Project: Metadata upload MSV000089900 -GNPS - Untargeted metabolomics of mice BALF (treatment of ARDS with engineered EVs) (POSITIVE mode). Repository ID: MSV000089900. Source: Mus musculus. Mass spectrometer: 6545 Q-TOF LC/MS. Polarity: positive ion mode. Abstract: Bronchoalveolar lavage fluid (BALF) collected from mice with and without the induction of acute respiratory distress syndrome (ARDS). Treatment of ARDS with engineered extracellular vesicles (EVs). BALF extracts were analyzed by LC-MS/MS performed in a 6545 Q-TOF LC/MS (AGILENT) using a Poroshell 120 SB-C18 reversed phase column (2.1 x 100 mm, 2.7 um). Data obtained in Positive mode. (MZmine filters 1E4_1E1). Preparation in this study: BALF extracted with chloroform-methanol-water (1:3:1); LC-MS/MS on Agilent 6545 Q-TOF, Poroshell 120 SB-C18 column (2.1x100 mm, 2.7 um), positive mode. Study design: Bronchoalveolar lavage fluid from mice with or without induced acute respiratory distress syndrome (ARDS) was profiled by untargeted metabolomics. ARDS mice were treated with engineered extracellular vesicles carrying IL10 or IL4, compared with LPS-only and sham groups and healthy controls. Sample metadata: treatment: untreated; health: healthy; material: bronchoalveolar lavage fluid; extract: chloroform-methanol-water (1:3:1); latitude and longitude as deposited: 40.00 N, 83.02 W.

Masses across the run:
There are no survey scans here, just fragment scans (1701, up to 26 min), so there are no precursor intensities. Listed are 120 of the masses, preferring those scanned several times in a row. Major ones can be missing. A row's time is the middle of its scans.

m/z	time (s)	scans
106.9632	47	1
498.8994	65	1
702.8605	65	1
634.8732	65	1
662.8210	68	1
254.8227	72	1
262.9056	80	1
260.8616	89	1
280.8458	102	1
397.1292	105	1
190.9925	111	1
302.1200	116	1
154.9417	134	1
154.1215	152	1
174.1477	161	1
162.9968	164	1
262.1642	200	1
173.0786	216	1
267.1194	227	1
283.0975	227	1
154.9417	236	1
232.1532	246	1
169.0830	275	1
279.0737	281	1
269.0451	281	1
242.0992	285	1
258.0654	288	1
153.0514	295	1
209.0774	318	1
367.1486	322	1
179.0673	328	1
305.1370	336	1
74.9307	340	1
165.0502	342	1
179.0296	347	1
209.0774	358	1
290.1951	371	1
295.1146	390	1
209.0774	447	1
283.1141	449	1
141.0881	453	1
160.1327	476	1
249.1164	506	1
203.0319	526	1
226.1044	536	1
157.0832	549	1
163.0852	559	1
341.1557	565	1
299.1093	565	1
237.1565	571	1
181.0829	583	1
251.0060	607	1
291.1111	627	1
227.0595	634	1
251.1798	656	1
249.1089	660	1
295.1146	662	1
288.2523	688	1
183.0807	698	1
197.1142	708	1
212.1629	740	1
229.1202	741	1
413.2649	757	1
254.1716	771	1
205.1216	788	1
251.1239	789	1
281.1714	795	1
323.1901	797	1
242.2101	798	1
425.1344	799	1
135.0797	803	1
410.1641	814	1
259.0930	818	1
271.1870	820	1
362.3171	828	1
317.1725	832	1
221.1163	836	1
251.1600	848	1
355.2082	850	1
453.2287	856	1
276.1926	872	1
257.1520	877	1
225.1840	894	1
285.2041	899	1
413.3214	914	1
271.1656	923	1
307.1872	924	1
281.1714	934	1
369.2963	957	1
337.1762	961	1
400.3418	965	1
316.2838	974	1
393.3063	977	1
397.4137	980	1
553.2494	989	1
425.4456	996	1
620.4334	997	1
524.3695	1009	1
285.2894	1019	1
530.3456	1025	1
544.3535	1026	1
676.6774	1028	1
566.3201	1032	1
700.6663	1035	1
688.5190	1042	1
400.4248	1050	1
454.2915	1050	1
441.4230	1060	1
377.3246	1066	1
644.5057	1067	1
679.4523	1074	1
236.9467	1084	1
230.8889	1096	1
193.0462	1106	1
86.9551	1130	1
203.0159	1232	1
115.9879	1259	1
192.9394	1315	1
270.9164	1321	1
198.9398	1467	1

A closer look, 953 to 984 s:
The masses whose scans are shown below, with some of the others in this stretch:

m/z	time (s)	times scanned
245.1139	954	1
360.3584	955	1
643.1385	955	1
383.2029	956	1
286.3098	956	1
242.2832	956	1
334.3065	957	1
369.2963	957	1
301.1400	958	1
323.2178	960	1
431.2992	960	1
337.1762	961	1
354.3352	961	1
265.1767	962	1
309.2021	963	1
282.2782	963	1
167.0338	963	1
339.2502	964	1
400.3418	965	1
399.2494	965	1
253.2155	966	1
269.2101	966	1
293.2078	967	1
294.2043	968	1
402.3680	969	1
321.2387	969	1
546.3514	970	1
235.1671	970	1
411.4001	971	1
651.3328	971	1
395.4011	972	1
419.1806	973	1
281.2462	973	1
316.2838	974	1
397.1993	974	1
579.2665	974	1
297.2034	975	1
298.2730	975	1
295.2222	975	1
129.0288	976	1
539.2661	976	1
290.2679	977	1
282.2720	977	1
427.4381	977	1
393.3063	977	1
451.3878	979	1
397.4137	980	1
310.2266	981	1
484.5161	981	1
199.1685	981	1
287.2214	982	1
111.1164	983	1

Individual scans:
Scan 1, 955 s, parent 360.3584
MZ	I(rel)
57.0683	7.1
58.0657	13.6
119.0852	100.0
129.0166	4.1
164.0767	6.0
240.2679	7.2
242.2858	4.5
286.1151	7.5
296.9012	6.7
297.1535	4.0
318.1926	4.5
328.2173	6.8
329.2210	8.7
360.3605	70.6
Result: No confident formula. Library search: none.

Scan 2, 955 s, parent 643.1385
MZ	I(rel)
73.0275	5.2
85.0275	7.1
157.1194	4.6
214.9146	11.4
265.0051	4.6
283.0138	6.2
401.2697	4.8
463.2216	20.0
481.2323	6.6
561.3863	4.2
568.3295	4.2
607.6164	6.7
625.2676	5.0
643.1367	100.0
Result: No confident formula. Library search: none.

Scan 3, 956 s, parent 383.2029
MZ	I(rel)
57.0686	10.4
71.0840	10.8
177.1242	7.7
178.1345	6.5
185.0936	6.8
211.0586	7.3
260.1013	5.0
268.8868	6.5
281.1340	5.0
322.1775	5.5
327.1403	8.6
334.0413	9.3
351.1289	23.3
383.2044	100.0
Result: Best ion formula, uncertain: C18H32NaO7+.

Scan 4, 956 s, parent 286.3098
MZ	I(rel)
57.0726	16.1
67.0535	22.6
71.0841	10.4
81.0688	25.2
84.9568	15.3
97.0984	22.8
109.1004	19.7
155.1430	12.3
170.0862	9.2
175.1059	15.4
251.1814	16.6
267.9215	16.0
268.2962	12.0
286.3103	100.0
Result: Composition C18H40NO+; not identified further.

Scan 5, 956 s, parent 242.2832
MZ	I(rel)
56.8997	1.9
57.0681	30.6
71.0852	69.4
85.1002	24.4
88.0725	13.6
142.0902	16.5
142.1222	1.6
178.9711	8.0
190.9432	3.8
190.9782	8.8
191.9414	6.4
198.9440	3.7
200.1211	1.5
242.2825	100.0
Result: Composition C16H36N+; not identified further. Confidence 0.98. Likely class: Organonitrogen compounds. A better scan would help confirm this.
Assigned peaks:
- 242.2825 precursor
- 85.1002 C6H13+ (loss of C10H23N)
- 71.0852 C5H11+ (loss of C11H25N)

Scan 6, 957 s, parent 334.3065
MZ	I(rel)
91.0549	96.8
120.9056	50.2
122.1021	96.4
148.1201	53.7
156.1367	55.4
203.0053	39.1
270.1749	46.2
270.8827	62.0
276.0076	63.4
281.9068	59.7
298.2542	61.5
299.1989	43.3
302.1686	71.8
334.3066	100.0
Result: Best ion formula, uncertain: C20H41NNaO+. This ion alone may not settle the call. Much of the strong signal is not assigned to this ion.

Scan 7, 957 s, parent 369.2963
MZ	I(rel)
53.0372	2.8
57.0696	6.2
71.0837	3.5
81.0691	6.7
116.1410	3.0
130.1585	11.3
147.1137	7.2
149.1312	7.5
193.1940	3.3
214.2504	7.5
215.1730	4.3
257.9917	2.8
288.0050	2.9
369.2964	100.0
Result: No confident formula. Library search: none.

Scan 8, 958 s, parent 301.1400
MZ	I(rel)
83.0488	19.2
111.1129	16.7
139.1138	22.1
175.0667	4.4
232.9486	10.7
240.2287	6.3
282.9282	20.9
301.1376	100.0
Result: Best ion formula, uncertain: C16H22NaO4+. A better scan would help confirm this.

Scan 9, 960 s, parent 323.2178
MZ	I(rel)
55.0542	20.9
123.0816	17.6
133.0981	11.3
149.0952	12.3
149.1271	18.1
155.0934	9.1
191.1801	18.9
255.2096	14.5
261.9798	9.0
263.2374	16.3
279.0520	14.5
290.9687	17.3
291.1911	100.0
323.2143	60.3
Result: Precursor loses CH4O to 291.1911. No confident formula. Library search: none.

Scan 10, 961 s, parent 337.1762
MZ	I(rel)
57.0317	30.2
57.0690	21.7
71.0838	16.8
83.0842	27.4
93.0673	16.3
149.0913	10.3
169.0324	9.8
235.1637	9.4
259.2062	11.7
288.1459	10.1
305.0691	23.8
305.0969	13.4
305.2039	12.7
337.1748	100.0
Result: Composition C20H26NaO3+; not identified further. This ion alone may not settle the call.

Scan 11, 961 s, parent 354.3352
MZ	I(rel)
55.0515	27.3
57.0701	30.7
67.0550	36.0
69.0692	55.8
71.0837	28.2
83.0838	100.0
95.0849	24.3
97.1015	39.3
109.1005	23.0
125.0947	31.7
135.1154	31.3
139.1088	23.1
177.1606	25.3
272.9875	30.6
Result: Composition C22H44NO2+; not identified further.

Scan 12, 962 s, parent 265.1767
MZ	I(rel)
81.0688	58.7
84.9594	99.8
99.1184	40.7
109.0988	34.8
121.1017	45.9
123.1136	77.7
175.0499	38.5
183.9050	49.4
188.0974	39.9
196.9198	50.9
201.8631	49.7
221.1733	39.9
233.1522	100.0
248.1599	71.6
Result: No confident formula. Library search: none.

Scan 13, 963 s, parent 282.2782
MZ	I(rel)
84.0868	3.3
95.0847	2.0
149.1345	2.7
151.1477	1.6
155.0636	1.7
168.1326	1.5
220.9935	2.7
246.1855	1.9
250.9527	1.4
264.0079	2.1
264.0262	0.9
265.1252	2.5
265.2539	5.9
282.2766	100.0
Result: Best ion formula, uncertain: C18H36NO+.

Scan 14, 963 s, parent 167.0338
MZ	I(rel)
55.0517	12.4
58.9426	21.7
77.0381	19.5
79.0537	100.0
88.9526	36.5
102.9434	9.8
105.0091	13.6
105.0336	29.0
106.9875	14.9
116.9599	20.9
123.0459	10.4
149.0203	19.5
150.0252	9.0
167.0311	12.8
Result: Likely formula C8H6O4 ([M+H]+, ion C8H7O4+).

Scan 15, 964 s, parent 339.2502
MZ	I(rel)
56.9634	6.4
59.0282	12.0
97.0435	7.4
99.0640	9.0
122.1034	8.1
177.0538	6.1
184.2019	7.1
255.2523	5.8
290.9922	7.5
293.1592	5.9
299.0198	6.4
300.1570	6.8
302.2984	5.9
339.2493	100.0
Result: No confident formula. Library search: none.

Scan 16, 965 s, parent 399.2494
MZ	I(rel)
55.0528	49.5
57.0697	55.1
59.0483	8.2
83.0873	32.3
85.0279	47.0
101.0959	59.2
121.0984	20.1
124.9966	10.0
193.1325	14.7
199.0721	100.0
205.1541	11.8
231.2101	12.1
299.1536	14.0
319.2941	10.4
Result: [M+H]+ of C18H39O7P; a weak lead is Tri(butoxyethyl)phosphate, CCCCOCCOP(=O)(OCCOCCCC)OCCOCCCC or something close to it. Confidence 0.65. Likely class: Organic phosphoric acids and derivatives. A better scan would help confirm this.
Assigned peaks:
- 231.2101 C17H27+
- 199.0721 C6H16O5P+
- 101.0959 C6H13O+
- 85.0279 C4H5O2+
- 59.0483 C3H7O+
- 57.0697 C4H9+
Structure candidates for C18H39O7P [M+H]+, most likely first:
- Tri(butoxyethyl)phosphate, CCCCOCCOP(=O)(OCCOCCCC)OCCOCCCC 0.41
- none of these 0.59

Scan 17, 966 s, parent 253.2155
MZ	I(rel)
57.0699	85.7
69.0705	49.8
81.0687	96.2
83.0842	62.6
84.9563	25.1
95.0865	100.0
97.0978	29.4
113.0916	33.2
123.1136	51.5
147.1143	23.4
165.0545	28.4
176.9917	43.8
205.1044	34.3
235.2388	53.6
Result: Likely formula C16H28O2 ([M+H]+, ion C16H29O2+).

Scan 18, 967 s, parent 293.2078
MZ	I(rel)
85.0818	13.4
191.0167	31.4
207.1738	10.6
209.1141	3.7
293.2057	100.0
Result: Best ion formula, uncertain: C16H30NaO3+. This ion alone may not settle the call.

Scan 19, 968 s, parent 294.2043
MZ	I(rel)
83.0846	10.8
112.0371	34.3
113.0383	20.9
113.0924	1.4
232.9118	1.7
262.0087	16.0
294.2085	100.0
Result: No confident formula. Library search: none.

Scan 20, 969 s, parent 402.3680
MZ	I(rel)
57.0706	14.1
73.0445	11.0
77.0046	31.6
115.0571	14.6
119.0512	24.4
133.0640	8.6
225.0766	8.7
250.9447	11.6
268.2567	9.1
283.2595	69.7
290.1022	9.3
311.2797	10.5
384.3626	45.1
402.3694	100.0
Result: Best ion formula, uncertain: C25H49NNaO+. This ion alone may not settle the call. Much of the strong signal is not assigned to this ion.

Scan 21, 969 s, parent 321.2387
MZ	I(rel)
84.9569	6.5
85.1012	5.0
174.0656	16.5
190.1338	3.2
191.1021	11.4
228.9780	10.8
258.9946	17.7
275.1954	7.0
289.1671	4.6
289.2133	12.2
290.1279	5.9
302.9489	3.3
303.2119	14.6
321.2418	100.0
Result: Precursor loses CH4O to 289.2133, C2H6O to 275.1954. No confident formula. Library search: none.

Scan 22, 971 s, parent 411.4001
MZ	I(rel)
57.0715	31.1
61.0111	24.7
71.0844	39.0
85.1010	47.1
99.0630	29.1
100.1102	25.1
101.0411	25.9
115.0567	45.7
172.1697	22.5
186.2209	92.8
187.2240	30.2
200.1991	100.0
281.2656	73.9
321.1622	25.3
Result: No confident formula. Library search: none.

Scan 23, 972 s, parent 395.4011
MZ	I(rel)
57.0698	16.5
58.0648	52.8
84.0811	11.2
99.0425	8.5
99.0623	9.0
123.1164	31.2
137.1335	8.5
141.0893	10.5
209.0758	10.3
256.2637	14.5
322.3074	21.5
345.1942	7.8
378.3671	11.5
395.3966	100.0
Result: No confident formula. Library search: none.

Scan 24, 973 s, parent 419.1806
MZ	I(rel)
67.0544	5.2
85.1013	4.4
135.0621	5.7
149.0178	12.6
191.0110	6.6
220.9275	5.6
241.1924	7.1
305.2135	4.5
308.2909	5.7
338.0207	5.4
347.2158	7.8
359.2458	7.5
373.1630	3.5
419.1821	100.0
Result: Best ion formula, uncertain: C24H28NaO5+. This ion alone may not settle the call.

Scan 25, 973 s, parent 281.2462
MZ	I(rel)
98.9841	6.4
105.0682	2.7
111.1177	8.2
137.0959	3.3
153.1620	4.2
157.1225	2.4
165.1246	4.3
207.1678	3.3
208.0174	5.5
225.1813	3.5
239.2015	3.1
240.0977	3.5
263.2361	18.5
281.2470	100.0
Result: Likely formula C18H32O2 ([M+H]+, ion C18H33O2+).

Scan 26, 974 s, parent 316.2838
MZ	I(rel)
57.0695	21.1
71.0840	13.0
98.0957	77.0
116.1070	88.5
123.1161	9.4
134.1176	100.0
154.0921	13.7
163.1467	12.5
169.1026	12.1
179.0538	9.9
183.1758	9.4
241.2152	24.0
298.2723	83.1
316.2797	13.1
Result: [M+H]+ of C18H37NO3; probably N,N-bis(2-hydroxypropyl)dodecanamide, CCCCCCCCCCCC(=O)N(CC(C)O)CC(C)O or a near isomer. Confidence 0.74. Likely class: Fatty Acyls.
Assigned peaks:
- 316.2797 precursor
- 298.2723 C18H36NO2+ (loss of H2O)
- 241.2152 C15H29O2+ (loss of C3H9NO)
- 163.1467 C12H19+
- 134.1176 C6H16NO2+ (loss of C12H22O)
- 123.1161 C9H15+
- 116.1070 C6H14NO+
- 98.0957 C6H12N+
- 57.0695 C4H9+

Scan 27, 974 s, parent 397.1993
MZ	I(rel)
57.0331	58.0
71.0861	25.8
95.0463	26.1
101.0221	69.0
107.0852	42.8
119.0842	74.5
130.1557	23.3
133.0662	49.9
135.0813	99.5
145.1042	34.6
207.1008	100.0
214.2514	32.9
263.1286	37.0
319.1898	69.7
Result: No confident formula. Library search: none.

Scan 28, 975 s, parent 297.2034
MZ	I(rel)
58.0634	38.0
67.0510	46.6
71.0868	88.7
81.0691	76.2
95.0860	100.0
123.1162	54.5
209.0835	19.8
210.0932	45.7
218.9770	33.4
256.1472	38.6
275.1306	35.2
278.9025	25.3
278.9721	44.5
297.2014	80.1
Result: Composition C15H30NaO4+; not identified further. This ion alone may not settle the call.

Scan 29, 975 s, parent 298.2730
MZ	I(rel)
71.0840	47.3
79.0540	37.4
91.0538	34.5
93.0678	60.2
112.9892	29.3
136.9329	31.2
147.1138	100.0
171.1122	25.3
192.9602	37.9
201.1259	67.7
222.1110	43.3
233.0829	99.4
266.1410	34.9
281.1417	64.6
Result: Best ion formula, uncertain: C18H36NO2+. Much of the strong signal is not assigned to this ion.

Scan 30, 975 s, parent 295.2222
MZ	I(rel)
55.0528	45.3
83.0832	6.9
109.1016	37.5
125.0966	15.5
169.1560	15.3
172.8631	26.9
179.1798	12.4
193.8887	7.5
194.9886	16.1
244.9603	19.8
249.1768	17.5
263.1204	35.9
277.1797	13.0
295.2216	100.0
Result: Best ion formula, uncertain: C16H32NaO3+. This ion alone may not settle the call.

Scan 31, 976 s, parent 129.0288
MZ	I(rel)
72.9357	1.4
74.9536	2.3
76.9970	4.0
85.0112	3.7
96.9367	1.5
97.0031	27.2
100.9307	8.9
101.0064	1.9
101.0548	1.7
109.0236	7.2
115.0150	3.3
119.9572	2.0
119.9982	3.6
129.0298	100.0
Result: Precursor loses HF to 109.0236, CH4O to 97.0031. No confident formula. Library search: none.

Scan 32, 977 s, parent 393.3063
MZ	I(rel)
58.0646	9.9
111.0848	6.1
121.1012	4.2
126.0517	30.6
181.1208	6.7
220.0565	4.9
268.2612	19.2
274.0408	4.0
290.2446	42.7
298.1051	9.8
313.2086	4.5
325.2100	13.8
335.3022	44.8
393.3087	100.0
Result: [M+Na]+ of C21H42N2O3; a weak lead is Myristamidopropyl betaine, CCCCCCCCCCCCCC(=O)NCCC[N+](C)(C)CC(=O)[O-] or something close to it. Confidence 0.69. Likely class: Carboxylic acids and derivatives.
Assigned peaks:
- 393.3087 precursor
- 290.2446 C17H33NNaO+ (loss of C4H9NO2)
- 268.2612 C17H34NO+ (loss of C4H8NNaO2)
- 181.1208 C11H17O2+
- 126.0517 C4H9NNaO2+
- 121.1012 C9H13+
- 58.0646 C3H8N+

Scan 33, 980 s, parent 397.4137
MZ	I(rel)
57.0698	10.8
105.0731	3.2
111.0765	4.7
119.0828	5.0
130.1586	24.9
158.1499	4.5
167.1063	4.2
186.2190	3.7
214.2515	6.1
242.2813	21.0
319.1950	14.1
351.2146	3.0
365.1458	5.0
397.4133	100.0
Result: Composition C25H53N2O+; not identified further. A better scan would help confirm this.

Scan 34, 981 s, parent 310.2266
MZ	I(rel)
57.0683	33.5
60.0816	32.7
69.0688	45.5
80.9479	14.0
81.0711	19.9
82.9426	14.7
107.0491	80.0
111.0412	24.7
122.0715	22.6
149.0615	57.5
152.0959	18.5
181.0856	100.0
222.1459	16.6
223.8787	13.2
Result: No confident formula. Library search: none.

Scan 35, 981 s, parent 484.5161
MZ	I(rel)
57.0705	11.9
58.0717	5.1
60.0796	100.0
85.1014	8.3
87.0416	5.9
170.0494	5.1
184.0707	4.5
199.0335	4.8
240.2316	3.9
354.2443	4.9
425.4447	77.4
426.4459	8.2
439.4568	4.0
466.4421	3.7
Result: No confident formula. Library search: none.

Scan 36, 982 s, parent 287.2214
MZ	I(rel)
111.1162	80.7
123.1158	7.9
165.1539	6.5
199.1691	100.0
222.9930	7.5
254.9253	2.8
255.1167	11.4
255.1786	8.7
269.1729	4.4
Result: [M+H]+ of C16H30O4; probably 2,2,4-Trimethyl-1,3-pentadienol diisobutyrate, CC(C)C(=O)OCC(C)(C)C(OC(=O)C(C)C)C(C)C or a near isomer. Confidence 0.76.
Assigned peaks:
- 199.1691 C12H23O2+ (loss of C4H8O2)
- 123.1158 C9H15+ (loss of C7H16O4)
- 111.1162 C8H15+ (loss of C8H16O4)
Structure candidates for C16H30O4 [M+H]+, most likely first:
- 2,2,4-Trimethyl-1,3-pentadienol diisobutyrate, CC(C)C(=O)OCC(C)(C)C(OC(=O)C(C)C)C(C)C 0.21
- none of these 0.79

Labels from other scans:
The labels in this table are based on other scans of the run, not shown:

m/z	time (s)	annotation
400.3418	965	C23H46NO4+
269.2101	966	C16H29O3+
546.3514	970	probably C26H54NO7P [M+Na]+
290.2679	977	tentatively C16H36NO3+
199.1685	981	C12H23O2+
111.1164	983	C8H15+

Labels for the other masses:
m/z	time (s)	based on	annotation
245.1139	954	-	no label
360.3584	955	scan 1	no label
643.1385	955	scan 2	no label
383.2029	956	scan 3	tentatively C18H32NaO7+
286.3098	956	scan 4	probably C18H40NO+
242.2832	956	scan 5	probably C16H36N+
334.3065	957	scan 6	tentatively C20H41NNaO+ (the spectrum may be mixed)
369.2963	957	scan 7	no label
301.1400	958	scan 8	tentatively C16H22NaO4+
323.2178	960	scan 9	no label
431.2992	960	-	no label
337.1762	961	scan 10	probably C20H26NaO3+
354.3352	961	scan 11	probably C22H44NO2+
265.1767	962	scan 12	no label
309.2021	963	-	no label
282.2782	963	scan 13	tentatively C18H36NO+
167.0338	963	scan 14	probably C8H6O4 [M+H]+
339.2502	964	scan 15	no label
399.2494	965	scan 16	tentatively Tri(butoxyethyl)phosphate or an isomer, C18H39O7P [M+H]+, usually a lab contaminant
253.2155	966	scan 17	probably C16H28O2 [M+H]+
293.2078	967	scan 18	tentatively C16H30NaO3+
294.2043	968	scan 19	no label
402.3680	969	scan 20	tentatively C25H49NNaO+ (the spectrum may be mixed)
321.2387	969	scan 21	no label
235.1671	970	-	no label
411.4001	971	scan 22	no label
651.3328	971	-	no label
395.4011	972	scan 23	no label
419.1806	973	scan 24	tentatively C24H28NaO5+
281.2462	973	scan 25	probably C18H32O2 [M+H]+
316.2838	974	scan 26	likely N,N-bis(2-hydroxypropyl)dodecanamide or an isomer, C18H37NO3 [M+H]+, usually a lab contaminant
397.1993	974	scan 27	no label
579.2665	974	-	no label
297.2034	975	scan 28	probably C15H30NaO4+
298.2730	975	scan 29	tentatively C18H36NO2+ (the spectrum may be mixed)
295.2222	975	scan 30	tentatively C16H32NaO3+
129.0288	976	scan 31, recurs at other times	no label (perhaps background, or a peak's tail)
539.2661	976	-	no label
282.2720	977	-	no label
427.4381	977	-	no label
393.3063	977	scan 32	tentatively Myristamidopropyl betaine or an isomer, C21H42N2O3 [M+Na]+, usually a lab contaminant
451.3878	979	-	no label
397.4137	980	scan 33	probably C25H53N2O+
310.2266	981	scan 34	no label
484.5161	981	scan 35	no label
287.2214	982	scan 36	likely 2,2,4-Trimethyl-1,3-pentadienol diisobutyrate or an isomer, C16H30O4 [M+H]+, usually a lab contaminant